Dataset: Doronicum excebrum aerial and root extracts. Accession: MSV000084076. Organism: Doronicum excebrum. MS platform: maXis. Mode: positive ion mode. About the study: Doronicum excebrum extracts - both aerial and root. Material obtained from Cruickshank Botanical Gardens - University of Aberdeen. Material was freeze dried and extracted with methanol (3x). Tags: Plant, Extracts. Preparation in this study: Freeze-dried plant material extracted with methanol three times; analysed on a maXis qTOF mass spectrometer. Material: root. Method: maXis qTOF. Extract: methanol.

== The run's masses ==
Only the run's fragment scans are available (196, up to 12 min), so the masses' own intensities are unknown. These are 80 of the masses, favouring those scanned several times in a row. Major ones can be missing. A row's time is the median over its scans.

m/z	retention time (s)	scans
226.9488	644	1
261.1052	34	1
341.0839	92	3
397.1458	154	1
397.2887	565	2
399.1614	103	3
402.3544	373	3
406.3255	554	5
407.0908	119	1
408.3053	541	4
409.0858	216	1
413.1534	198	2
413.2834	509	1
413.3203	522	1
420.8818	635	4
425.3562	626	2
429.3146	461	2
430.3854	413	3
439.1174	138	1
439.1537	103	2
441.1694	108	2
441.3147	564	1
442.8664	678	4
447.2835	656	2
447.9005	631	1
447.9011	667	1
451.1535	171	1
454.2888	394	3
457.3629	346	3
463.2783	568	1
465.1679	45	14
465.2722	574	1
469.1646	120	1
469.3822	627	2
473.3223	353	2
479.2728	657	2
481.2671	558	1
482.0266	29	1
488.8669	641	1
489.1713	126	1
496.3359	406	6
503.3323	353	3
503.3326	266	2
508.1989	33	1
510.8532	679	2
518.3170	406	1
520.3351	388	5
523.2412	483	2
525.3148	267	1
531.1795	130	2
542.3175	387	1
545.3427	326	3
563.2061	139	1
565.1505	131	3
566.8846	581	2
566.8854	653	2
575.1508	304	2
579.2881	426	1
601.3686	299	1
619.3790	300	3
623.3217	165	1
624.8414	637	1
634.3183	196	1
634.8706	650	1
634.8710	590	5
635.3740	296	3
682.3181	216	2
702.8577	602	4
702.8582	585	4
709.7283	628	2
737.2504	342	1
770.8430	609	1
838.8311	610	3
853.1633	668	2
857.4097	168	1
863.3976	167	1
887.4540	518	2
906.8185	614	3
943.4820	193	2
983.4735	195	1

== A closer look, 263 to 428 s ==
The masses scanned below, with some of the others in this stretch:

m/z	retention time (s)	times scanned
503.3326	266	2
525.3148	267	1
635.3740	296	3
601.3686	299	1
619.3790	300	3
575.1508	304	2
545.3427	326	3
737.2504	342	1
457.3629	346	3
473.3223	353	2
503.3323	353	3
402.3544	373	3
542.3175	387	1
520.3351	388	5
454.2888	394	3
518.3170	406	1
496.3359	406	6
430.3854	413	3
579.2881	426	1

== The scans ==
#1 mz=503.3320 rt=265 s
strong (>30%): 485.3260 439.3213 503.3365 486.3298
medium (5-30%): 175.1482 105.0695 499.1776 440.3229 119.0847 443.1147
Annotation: Ion C30H47O6+, likely [M+H]+ of C30H46O6; structure open. Confidence 0.73.
Possible structures for C30H46O6 [M+H]+ (probability): CC1(C(=O)O)CCC2(C)CCC3(C)C(=CC(=O)C4C5(C)C(O)C(O)C(O)C(C)(C)C5CCC43C)C2C1: 0.17 | CC1CCC2(C(=O)O)CCC3(C)C(=CC(=O)C4C5(C)CC(O)C(O)C(C)(CO)C5CCC43C)C2C1C: 0.10 | CC1(C(=O)O)CC(O)C2(C)CCC3(C)C(=CC(=O)C4C5(C)CCC(O)C(C)(CO)C5CCC43C)C2C1: 0.04 | other: 0.69
Peak assignments: 503.3365: precursor | 485.3260: C30H45O5+ loss of H2O | 439.3213: C29H43O3+ loss of CH2O2 + H2O | 175.1482: C13H19+ | 119.0847: C9H11+ | 105.0695: C8H9+

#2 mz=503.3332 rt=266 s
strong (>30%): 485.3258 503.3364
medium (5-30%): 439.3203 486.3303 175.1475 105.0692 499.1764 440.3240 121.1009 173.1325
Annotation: Composition C30H47O6+; not identified further. Confidence 0.99.
Peak assignments: 503.3364: precursor | 485.3258: C30H45O5+ loss of H2O | 439.3203: C29H43O3+ loss of CH2O2 + H2O | 175.1475: C13H19+ | 173.1325: C13H17+ | 121.1009: C9H13+ | 105.0692: C8H9+

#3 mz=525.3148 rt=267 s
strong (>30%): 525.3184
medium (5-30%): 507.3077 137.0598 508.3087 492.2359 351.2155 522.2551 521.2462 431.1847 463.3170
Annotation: Comes out with scan 1, and together they fit one molecule, C30H46O6, as [M+H]+ there and [M+Na]+ here. So this ion is probably C30H46NaO6+.

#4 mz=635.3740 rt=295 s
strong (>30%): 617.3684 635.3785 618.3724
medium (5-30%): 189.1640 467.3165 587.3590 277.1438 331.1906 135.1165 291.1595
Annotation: Tentative composition C35H55O10+. Confidence 0.65.
Peak assignments: 635.3785: precursor | 617.3684: C35H53O9+ loss of H2O | 587.3590: C34H51O8+ loss of CH4O2 | 467.3165: C30H43O4+ | 331.1906: C20H27O4+ | 291.1595: C17H23O4+ | 277.1438: C16H21O4+ | 189.1640: C14H21+ | 135.1165: C10H15+

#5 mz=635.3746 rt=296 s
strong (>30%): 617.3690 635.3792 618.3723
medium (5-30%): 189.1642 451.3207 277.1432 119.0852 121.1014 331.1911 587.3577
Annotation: Tentative composition C35H55O10+. Confidence 0.65.
Peak assignments: 635.3792: precursor | 617.3690: C35H53O9+ loss of H2O | 587.3577: C34H51O8+ loss of CH4O2 | 451.3207: C30H43O3+ | 277.1432: C16H21O4+ | 189.1642: C14H21+ | 121.1014: C9H13+ | 119.0852: C9H11+

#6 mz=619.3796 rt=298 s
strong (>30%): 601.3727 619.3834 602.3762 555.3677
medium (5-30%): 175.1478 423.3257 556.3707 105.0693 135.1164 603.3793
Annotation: Ion C35H55O9+, likely [M+H]+ of C35H54O9; structure open. Confidence 0.92.
Peak assignments: 619.3834: precursor | 601.3727: C35H53O8+ loss of H2O | 555.3677: C34H51O6+ loss of CH2O2 + H2O | 423.3257: C29H43O2+ | 175.1478: C13H19+ | 135.1164: C10H15+ | 105.0693: C8H9+

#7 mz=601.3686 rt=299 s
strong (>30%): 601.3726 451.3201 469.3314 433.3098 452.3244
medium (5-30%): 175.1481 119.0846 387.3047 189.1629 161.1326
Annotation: Comes out with scan 6, and the two masses fit one molecule, C35H54O9, as [M+H]+ there and [M+H-H2O]+ here. So this ion is probably C35H53O8+.
Possible structures for C35H52O8 [M+H]+ (probability): C=C(C)C1OC23OC1CC(C)C2C1(C)CCC24CC25CCC(OC2OCC(O)C(O)C2O)C(C)(C)C5CC=C4C1(C)C3O: 0.10 | CC1(C)C(OC2OCC(O)C(O)C2O)CCC2(C)C1CCC1(C)C2C=CC2=C3C4(CCC(C)(OC4=O)C3(C)O)CCC21C: 0.06 | other: 0.84
Peak assignments: 601.3726: precursor | 469.3314: C30H45O4+ | 451.3201: C30H43O3+ | 433.3098: C30H41O2+ | 387.3047: C29H39+ | 189.1629: C14H21+ | 175.1481: C13H19+ | 161.1326: C12H17+ | 119.0846: C9H11+

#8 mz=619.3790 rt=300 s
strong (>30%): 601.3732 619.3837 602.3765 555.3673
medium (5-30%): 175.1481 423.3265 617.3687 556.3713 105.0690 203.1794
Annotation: Ion C35H55O9+, likely [M+H]+ of C35H54O9; structure open. Confidence 0.92.
Peak assignments: 619.3837: precursor | 601.3732: C35H53O8+ loss of H2O | 555.3673: C34H51O6+ loss of CH2O2 + H2O | 423.3265: C29H43O2+ | 203.1794: C15H23+ | 175.1481: C13H19+ | 105.0690: C8H9+

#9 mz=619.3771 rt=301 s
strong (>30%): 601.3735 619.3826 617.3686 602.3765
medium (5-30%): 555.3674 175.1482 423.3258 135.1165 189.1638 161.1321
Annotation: Ion C35H55O9+, likely [M+H]+ of C35H54O9; structure open. Confidence 0.92.
Peak assignments: 619.3826: precursor | 601.3735: C35H53O8+ loss of H2O | 555.3674: C34H51O6+ loss of CH2O2 + H2O | 423.3258: C29H43O2+ | 189.1638: C14H21+ | 175.1482: C13H19+ | 161.1321: C12H17+ | 135.1165: C10H15+

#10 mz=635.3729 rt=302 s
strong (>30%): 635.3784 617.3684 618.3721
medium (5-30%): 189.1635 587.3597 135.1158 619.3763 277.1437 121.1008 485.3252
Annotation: Tentative composition C35H55O10+. Confidence 0.65.
Peak assignments: 635.3784: precursor | 617.3684: C35H53O9+ loss of H2O | 485.3252: C30H45O5+ | 277.1437: C16H21O4+ | 189.1635: C14H21+ | 135.1158: C10H15+ | 121.1008: C9H13+

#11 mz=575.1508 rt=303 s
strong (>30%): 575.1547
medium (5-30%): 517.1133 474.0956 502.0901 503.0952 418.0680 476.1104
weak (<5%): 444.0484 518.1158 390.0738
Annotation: [M+H]+ of C31H26O11; a weak lead is Aurasperone F, COc1cc(OC)c2c(O)c3c(=O)cc(C)oc3c(-c3c(O)cc4cc5c(c(O)c4c3OC)C(=O)CC(C)(O)O5)c2c1 or something close to it. Confidence 0.50.
Possible structures for C31H26O11 [M+H]+ (probability): Aurasperone F, COc1cc(OC)c2c(O)c3c(=O)cc(C)oc3c(-c3c(O)cc4cc5c(c(O)c4c3OC)C(=O)CC(C)(O)O5)c2c1: 0.08 | COc1cc(OC)c2c(O)c3c(c(-c4c(O)cc5cc(O)c6c(=O)cc(C)oc6c5c4OC)c2c1)OC(C)(O)CC3=O: 0.03 | other: 0.89
Peak assignments: 575.1547: precursor | 517.1133: C28H21O10+ loss of C3H6O | 503.0952: C27H19O10+ loss of C4H8O | 502.0901: C27H18O10+• | 476.1104: C26H20O9+• | 418.0680: C23H14O8+• | 390.0738: C22H14O7+•

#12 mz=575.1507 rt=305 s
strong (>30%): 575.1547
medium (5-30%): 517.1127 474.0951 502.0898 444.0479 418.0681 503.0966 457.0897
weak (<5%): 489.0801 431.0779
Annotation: [M+H]+ of C31H26O11; a weak lead is Aurasperone F, COc1cc(OC)c2c(O)c3c(=O)cc(C)oc3c(-c3c(O)cc4cc5c(c(O)c4c3OC)C(=O)CC(C)(O)O5)c2c1 or something close to it. Confidence 0.50.
Possible structures for C31H26O11 [M+H]+ (probability): Aurasperone F, COc1cc(OC)c2c(O)c3c(=O)cc(C)oc3c(-c3c(O)cc4cc5c(c(O)c4c3OC)C(=O)CC(C)(O)O5)c2c1: 0.08 | COc1cc(OC)c2c(O)c3c(c(-c4c(O)cc5cc(O)c6c(=O)cc(C)oc6c5c4OC)c2c1)OC(C)(O)CC3=O: 0.03 | other: 0.89
Peak assignments: 575.1547: precursor | 517.1127: C28H21O10+ loss of C3H6O | 503.0966: C27H19O10+ loss of C4H8O | 502.0898: C27H18O10+• | 489.0801: C26H17O10+ loss of C5H10O | 474.0951: C26H18O9+• | 457.0897: C26H17O8+ | 418.0681: C23H14O8+•

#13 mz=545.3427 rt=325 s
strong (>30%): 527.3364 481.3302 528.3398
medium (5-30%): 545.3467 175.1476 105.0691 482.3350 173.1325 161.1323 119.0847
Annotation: Ion C32H49O7+, likely [M+H]+ of C32H48O7; structure open. Confidence 0.96.
Peak assignments: 545.3467: precursor | 527.3364: C32H47O6+ loss of H2O | 481.3302: C31H45O4+ loss of CH2O2 + H2O | 175.1476: C13H19+ | 173.1325: C13H17+ | 161.1323: C12H17+ | 119.0847: C9H11+ | 105.0691: C8H9+

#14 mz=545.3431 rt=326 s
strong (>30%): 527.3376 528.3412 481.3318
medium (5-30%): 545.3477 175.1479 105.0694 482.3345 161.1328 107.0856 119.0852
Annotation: Ion C32H49O7+, likely [M+H]+ of C32H48O7; structure open. Confidence 0.95.
Peak assignments: 545.3477: precursor | 527.3376: C32H47O6+ loss of H2O | 481.3318: C31H45O4+ loss of CH2O2 + H2O | 175.1479: C13H19+ | 161.1328: C12H17+ | 119.0852: C9H11+ | 107.0856: C8H11+ | 105.0694: C8H9+

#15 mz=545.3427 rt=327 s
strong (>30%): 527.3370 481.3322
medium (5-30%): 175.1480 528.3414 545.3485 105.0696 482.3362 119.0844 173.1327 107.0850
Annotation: Ion C32H49O7+, likely [M+H]+ of C32H48O7; structure open. Confidence 0.92.
Peak assignments: 545.3485: precursor | 527.3370: C32H47O6+ loss of H2O | 175.1480: C13H19+ | 173.1327: C13H17+ | 119.0844: C9H11+ | 107.0850: C8H11+ | 105.0696: C8H9+

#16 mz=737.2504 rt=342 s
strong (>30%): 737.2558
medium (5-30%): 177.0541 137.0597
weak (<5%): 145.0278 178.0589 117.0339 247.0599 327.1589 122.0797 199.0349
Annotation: [M+Na]+ of C40H42O12; a weak lead is COc1ccc(C=CC(=O)OCC(Cc2ccc(O)c(OC)c2)C(COC(=O)C=Cc2ccc(O)c(OC)c2)Cc2ccc(O)c(OC)c2)cc1O or something close to it. Confidence 0.50.
Peak assignments: 737.2558: precursor | 327.1589: C20H23O4+ | 247.0599: C13H11O5+ | 177.0541: C10H9O3+ | 145.0278: C9H5O2+ | 137.0597: C8H9O2+ | 117.0339: C8H5O+

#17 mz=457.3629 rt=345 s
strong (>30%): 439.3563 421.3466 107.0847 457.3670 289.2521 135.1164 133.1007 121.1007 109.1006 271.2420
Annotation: Ion C30H49O3+, likely [M+H]+ of C30H48O3; structure open. Confidence 0.82.
Peak assignments: 457.3670: precursor | 439.3563: C30H47O2+ loss of H2O | 421.3466: C30H45O+ loss of 2 H2O | 289.2521: C20H33O+ | 271.2420: C20H31+ | 135.1164: C10H15+ | 133.1007: C10H13+ | 121.1007: C9H13+ | 109.1006: C8H13+ | 107.0847: C8H11+

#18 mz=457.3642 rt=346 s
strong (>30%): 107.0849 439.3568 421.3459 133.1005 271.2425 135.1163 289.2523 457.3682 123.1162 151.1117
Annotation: Composition C30H49O3+; not identified further. Confidence 1.00.
Peak assignments: 457.3682: precursor | 439.3568: C30H47O2+ loss of H2O | 421.3459: C30H45O+ loss of 2 H2O | 289.2523: C20H33O+ | 271.2425: C20H31+ | 151.1117: C10H15O+ | 135.1163: C10H15+ | 133.1005: C10H13+ | 123.1162: C9H15+ | 107.0849: C8H11+

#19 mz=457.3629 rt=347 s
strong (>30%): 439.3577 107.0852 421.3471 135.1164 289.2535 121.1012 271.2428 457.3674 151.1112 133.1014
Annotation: Ion C30H49O3+, likely [M+H]+ of C30H48O3; structure open. Confidence 0.82.
Peak assignments: 457.3674: precursor | 439.3577: C30H47O2+ loss of H2O | 421.3471: C30H45O+ loss of 2 H2O | 151.1112: C10H15O+ | 135.1164: C10H15+ | 133.1014: C10H13+ | 121.1012: C9H13+ | 107.0852: C8H11+

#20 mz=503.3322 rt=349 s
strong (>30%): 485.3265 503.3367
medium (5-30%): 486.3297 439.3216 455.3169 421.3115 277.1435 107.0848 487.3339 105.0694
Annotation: Ion C30H47O6+, likely [M+H]+ of C30H46O6; structure open. Confidence 0.98. Likely class: Prenol lipids.
Peak assignments: 503.3367: precursor | 485.3265: C30H45O5+ loss of H2O | 277.1435: C16H21O4+ | 107.0848: C8H11+ | 105.0694: C8H9+

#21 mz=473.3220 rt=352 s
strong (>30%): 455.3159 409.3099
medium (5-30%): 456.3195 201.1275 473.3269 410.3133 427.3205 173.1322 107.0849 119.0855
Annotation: Ion C29H45O5+, likely [M+H]+ of C29H44O5; structure open. Confidence 0.97.
Peak assignments: 473.3269: precursor | 455.3159: C29H43O4+ loss of H2O | 427.3205: C28H43O3+ loss of CH2O2 | 409.3099: C28H41O2+ loss of CH2O2 + H2O | 201.1275: C14H17O+ | 173.1322: C13H17+ | 119.0855: C9H11+ | 107.0849: C8H11+

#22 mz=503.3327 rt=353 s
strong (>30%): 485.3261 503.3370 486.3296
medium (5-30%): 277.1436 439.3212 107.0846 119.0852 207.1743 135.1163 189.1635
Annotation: Ion C30H47O6+, likely [M+H]+ of C30H46O6; structure open. Confidence 0.98. Likely class: Prenol lipids.
Peak assignments: 503.3370: precursor | 485.3261: C30H45O5+ loss of H2O | 439.3212: C29H43O3+ loss of CH2O2 + H2O | 277.1436: C16H21O4+ | 207.1743: C14H23O+ | 189.1635: C14H21+ | 135.1163: C10H15+ | 119.0852: C9H11+ | 107.0846: C8H11+

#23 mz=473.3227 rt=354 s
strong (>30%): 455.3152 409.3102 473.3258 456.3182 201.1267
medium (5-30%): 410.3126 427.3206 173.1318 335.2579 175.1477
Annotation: Ion C29H45O5+, likely [M+H]+ of C29H44O5; structure open. Confidence 0.97.
Peak assignments: 473.3258: precursor | 455.3152: C29H43O4+ loss of H2O | 427.3206: C28H43O3+ loss of CH2O2 | 409.3102: C28H41O2+ loss of CH2O2 + H2O | 335.2579: C21H35O3+ | 201.1267: C14H17O+ | 175.1477: C13H19+ | 173.1318: C13H17+

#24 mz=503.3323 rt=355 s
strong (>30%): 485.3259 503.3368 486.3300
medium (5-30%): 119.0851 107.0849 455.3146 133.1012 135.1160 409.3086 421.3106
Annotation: Ion C30H47O6+, likely [M+H]+ of C30H46O6; structure open. Confidence 0.98. Likely class: Prenol lipids.
Peak assignments: 503.3368: precursor | 485.3259: C30H45O5+ loss of H2O | 455.3146: C29H43O4+ loss of CH4O2 | 421.3106: C29H41O2+ | 409.3086: C28H41O2+ loss of C2H6O4 | 135.1160: C10H15+ | 133.1012: C10H13+ | 119.0851: C9H11+ | 107.0849: C8H11+

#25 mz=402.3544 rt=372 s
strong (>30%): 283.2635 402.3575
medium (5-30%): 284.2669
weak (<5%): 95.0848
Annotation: Likely 2-hexadecanoyloxyethyl-bis(2-hydroxyethyl)-methylazanium, CCCCCCCCCCCCCCCC(=O)OCC[N+](C)(CCO)CCO or a close isomer (C23H48NO4, [M]+). Confidence 0.70.
Peak assignments: 402.3575: precursor | 283.2635: C18H35O2+

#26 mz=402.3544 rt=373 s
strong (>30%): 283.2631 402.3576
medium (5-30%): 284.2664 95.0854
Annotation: [M]+ of C23H48NO4; a weak lead is 2-hexadecanoyloxyethyl-bis(2-hydroxyethyl)-methylazanium, CCCCCCCCCCCCCCCC(=O)OCC[N+](C)(CCO)CCO or something close to it. Confidence 0.70.
Peak assignments: 402.3576: precursor | 283.2631: C18H35O2+ | 95.0854: C7H11+

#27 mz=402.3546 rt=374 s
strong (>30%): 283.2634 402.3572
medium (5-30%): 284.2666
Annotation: Candidate ion formulas, none certain: C23H48NO4+, score 0.20.

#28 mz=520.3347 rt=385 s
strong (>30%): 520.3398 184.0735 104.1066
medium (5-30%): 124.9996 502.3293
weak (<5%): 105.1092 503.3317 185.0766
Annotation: Fragments are those of a lysophosphatidylcholine. Mass fits LPC 18:2, C26H50NO7P, as [M+H]+.
Peak assignments: 520.3398: precursor | 502.3293: C26H49NO6P+ loss of H2O | 184.0735: C5H15NO4P+ | 124.9996: C2H6O4P+ | 104.1066: C5H14NO+

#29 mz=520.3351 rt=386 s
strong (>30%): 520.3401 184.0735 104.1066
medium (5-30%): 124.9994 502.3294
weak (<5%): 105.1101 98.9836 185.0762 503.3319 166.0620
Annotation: lysophosphatidylcholine; LPC 18:2; C26H50NO7P; [M+H]+. Double-bond position and branching are not determined.
Peak assignments: 520.3401: precursor | 502.3294: C26H49NO6P+ loss of H2O | 184.0735: C5H15NO4P+ | 166.0620: C5H13NO3P+ | 124.9994: C2H6O4P+ | 104.1066: C5H14NO+ | 98.9836: H4O4P+

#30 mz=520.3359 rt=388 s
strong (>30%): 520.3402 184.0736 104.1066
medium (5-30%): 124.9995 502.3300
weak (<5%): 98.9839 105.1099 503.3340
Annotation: lysophosphatidylcholine; LPC 18:2; C26H50NO7P; [M+H]+. The chain is known only by its carbons and double bonds.
Peak assignments: 520.3402: precursor | 502.3300: C26H49NO6P+ loss of H2O | 184.0736: C5H15NO4P+ | 124.9995: C2H6O4P+ | 104.1066: C5H14NO+

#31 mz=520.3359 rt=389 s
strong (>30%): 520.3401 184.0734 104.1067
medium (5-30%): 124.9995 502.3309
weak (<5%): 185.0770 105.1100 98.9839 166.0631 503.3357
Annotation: [M+H]+ of LPC 18:2, C26H50NO7P (rule-based lipid annotation). Double-bond position and branching are not determined.
Peak assignments: 520.3401: precursor | 184.0734: C5H15NO4P+ | 124.9995: C2H6O4P+ | 104.1067: C5H14NO+

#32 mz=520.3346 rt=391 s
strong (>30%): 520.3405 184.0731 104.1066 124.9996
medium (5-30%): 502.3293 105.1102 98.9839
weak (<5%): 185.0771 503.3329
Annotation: LPC 18:2, C26H50NO7P, [M+H]+; lysophosphatidylcholine by its class-specific fragments. The chain is known only by its carbons and double bonds.
Peak assignments: 520.3405: precursor | 502.3293: C26H49NO6P+ loss of H2O | 184.0731: C5H15NO4P+ | 124.9996: C2H6O4P+ | 104.1066: C5H14NO+ | 98.9839: H4O4P+

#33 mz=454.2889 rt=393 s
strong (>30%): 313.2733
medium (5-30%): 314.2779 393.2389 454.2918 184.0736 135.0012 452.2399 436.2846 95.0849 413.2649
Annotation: Composition C21H45NO7P+; not identified further. Confidence 1.00. Likely class: Glycerophospholipids.
Peak assignments: 454.2918: precursor | 413.2649: C19H42O7P+ loss of C2H3N | 393.2389: C19H38O6P+ loss of C2H7NO | 313.2733: C19H37O3+ | 184.0736: C5H15NO4P+ | 95.0849: C7H11+

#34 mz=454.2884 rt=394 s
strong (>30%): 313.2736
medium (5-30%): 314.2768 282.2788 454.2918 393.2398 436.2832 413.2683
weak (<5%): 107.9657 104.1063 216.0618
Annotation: Level 3: LPE 16:0 | C21H44NO7P | [M+H]+. The spectrum gives chain length, not branching or attachment site.
Peak assignments: 454.2918: precursor | 393.2398: C19H38O6P+ loss of C2H7NO | 313.2736: C19H37O3+ | 282.2788: C18H36NO+ | 216.0618: C5H15NO6P+

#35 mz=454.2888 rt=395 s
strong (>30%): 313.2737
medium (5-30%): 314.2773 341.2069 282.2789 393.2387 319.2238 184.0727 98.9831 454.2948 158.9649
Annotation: Composition C21H45NO7P+; not identified further. Confidence 1.00. Likely class: Glycerophospholipids.
Peak assignments: 454.2948: precursor | 393.2387: C19H38O6P+ loss of C2H7NO | 341.2069: C15H34O6P+ | 313.2737: C19H37O3+ | 282.2789: C18H36NO+ | 184.0727: C5H15NO4P+ | 98.9831: H4O4P+

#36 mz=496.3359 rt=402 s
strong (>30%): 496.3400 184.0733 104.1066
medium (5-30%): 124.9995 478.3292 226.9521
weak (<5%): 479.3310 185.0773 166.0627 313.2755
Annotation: [M+H]+ of LPC 16:0, C24H50NO7P (rule-based lipid annotation). Branching and the place of the chain on the backbone are not determined.
Peak assignments: 496.3400: precursor | 478.3292: C24H49NO6P+ loss of H2O | 184.0733: C5H15NO4P+ | 124.9995: C2H6O4P+ | 104.1066: C5H14NO+

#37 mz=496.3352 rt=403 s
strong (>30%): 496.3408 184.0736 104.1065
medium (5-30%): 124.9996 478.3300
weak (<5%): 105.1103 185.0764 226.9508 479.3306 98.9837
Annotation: LPC 16:0, C24H50NO7P, [M+H]+; lysophosphatidylcholine by its class-specific fragments. The spectrum gives chain length, not branching or attachment site.
Peak assignments: 496.3408: precursor | 478.3300: C24H49NO6P+ loss of H2O | 184.0736: C5H15NO4P+ | 124.9996: C2H6O4P+ | 104.1065: C5H14NO+

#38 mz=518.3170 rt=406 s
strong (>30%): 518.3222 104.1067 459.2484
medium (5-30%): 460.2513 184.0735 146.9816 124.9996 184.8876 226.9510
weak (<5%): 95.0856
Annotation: Appears at about the same time as scan 36, and together they fit one molecule, C24H50NO7P, as [M+H]+ there and [M+Na]+ here. [M+Na]+ of C24H50NO7P. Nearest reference: LPC 16:0; the fit is partial. Branching and the place of the chain on the backbone are not determined.
Peak assignments: 518.3222: precursor | 459.2484: C21H41NaO7P+ loss of C3H9N | 146.9816: C2H5NaO4P+ | 104.1067: C5H14NO+ | 95.0856: C7H11+

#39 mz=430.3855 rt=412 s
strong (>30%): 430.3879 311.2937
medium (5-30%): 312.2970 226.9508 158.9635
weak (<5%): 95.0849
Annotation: Candidate ion formulas, none certain: C25H52NO4+, score 0.50.

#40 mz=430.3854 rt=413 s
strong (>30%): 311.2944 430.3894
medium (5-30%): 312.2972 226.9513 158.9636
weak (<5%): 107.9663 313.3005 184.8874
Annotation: Candidate ion formulas, none certain: C25H52NO4+, score 0.37.

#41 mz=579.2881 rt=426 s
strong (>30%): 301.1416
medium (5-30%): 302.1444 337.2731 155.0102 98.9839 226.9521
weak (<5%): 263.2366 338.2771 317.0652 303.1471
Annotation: Tentative composition C32H44NaO8+. Confidence 0.54.
Peak assignments: 337.2731: C21H37O3+

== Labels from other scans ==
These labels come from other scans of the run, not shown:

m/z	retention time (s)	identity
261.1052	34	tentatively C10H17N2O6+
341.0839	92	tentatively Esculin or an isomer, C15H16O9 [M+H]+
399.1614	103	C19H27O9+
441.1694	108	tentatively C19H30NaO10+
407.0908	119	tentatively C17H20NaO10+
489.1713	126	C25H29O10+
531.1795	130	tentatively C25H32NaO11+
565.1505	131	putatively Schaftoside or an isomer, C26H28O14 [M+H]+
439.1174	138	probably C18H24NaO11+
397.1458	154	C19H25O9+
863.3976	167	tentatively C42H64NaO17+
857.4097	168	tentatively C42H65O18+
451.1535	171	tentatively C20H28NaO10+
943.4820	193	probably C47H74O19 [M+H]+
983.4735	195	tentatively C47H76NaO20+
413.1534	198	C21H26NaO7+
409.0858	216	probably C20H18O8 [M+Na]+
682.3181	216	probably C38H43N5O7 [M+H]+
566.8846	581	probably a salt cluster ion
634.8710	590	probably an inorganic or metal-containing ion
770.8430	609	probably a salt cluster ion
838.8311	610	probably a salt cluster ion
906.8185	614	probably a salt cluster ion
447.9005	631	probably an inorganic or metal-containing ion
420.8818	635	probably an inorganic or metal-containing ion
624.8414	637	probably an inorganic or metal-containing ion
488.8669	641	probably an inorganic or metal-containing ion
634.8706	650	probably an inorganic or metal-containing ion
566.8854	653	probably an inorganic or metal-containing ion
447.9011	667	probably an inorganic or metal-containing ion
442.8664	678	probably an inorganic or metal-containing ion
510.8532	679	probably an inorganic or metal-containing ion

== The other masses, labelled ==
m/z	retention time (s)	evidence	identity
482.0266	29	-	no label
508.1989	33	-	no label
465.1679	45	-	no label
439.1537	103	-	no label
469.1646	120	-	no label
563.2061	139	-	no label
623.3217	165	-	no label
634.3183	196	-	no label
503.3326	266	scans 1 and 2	probably C30H46O6 [M+H]+
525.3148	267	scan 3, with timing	probably [M+Na]+ of the molecule that gives 503.3326 (C30H46O6)
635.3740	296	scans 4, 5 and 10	tentatively C35H55O10+
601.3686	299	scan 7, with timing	probably [M+H-H2O]+ of the molecule that gives 619.3790 (C35H54O9)
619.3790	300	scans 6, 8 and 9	probably C35H54O9 [M+H]+
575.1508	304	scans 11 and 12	tentatively Aurasperone F or an isomer, C31H26O11 [M+H]+
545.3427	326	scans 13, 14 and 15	probably C32H48O7 [M+H]+
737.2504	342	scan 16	tentatively COc1ccc(C=CC(=O)OCC(Cc2ccc(O)c(OC)c2)C(COC(=O)C=Cc2ccc(O)c(OC)c2)Cc2ccc(O)c(OC)c2)cc1O or an isomer, C40H42O12 [M+Na]+
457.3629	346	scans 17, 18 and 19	probably C30H48O3 [M+H]+
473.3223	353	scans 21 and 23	probably C29H44O5 [M+H]+
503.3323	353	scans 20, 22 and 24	probably C30H46O6 [M+H]+
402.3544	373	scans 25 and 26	likely 2-hexadecanoyloxyethyl-bis(2-hydroxyethyl)-methylazanium or an isomer, C23H48NO4 [M]+, usually a lab contaminant
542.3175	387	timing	probably [M+Na]+ of the molecule that gives 520.3351 (LPC 18:2)
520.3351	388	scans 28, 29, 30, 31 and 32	LPC 18:2, C26H50NO7P [M+H]+
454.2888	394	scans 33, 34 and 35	LPE 16:0, C21H44NO7P [M+H]+
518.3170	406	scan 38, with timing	probably [M+Na]+ of the molecule that gives 496.3359 (LPC 16:0)
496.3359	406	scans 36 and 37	LPC 16:0, C24H50NO7P [M+H]+
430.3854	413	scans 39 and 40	no label
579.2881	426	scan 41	tentatively C32H44NaO8+
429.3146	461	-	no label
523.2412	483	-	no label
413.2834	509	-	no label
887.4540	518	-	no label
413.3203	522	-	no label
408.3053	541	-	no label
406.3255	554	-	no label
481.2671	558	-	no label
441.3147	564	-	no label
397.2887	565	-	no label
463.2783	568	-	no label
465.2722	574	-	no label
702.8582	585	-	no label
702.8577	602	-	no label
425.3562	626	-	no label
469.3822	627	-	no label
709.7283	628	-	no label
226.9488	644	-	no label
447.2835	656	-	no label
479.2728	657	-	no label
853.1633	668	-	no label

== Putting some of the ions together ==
- At 266 s, 2 masses probably come from one molecule, C30H46O6: 503.3326 [M+H]+ and 525.3148 [M+Na]+.
- At 300 s, 2 masses probably come from one molecule, C35H54O9: 619.3790 [M+H]+ and 601.3686 [M+H-H2O]+.
- At 388 s, 2 masses probably come from one molecule, LPC 18:2 (C26H50NO7P): 520.3351 [M+H]+ and 542.3175 [M+Na]+.
- At 406 s, 2 masses probably come from one molecule, LPC 16:0 (C24H50NO7P): 496.3359 [M+H]+ and 518.3170 [M+Na]+.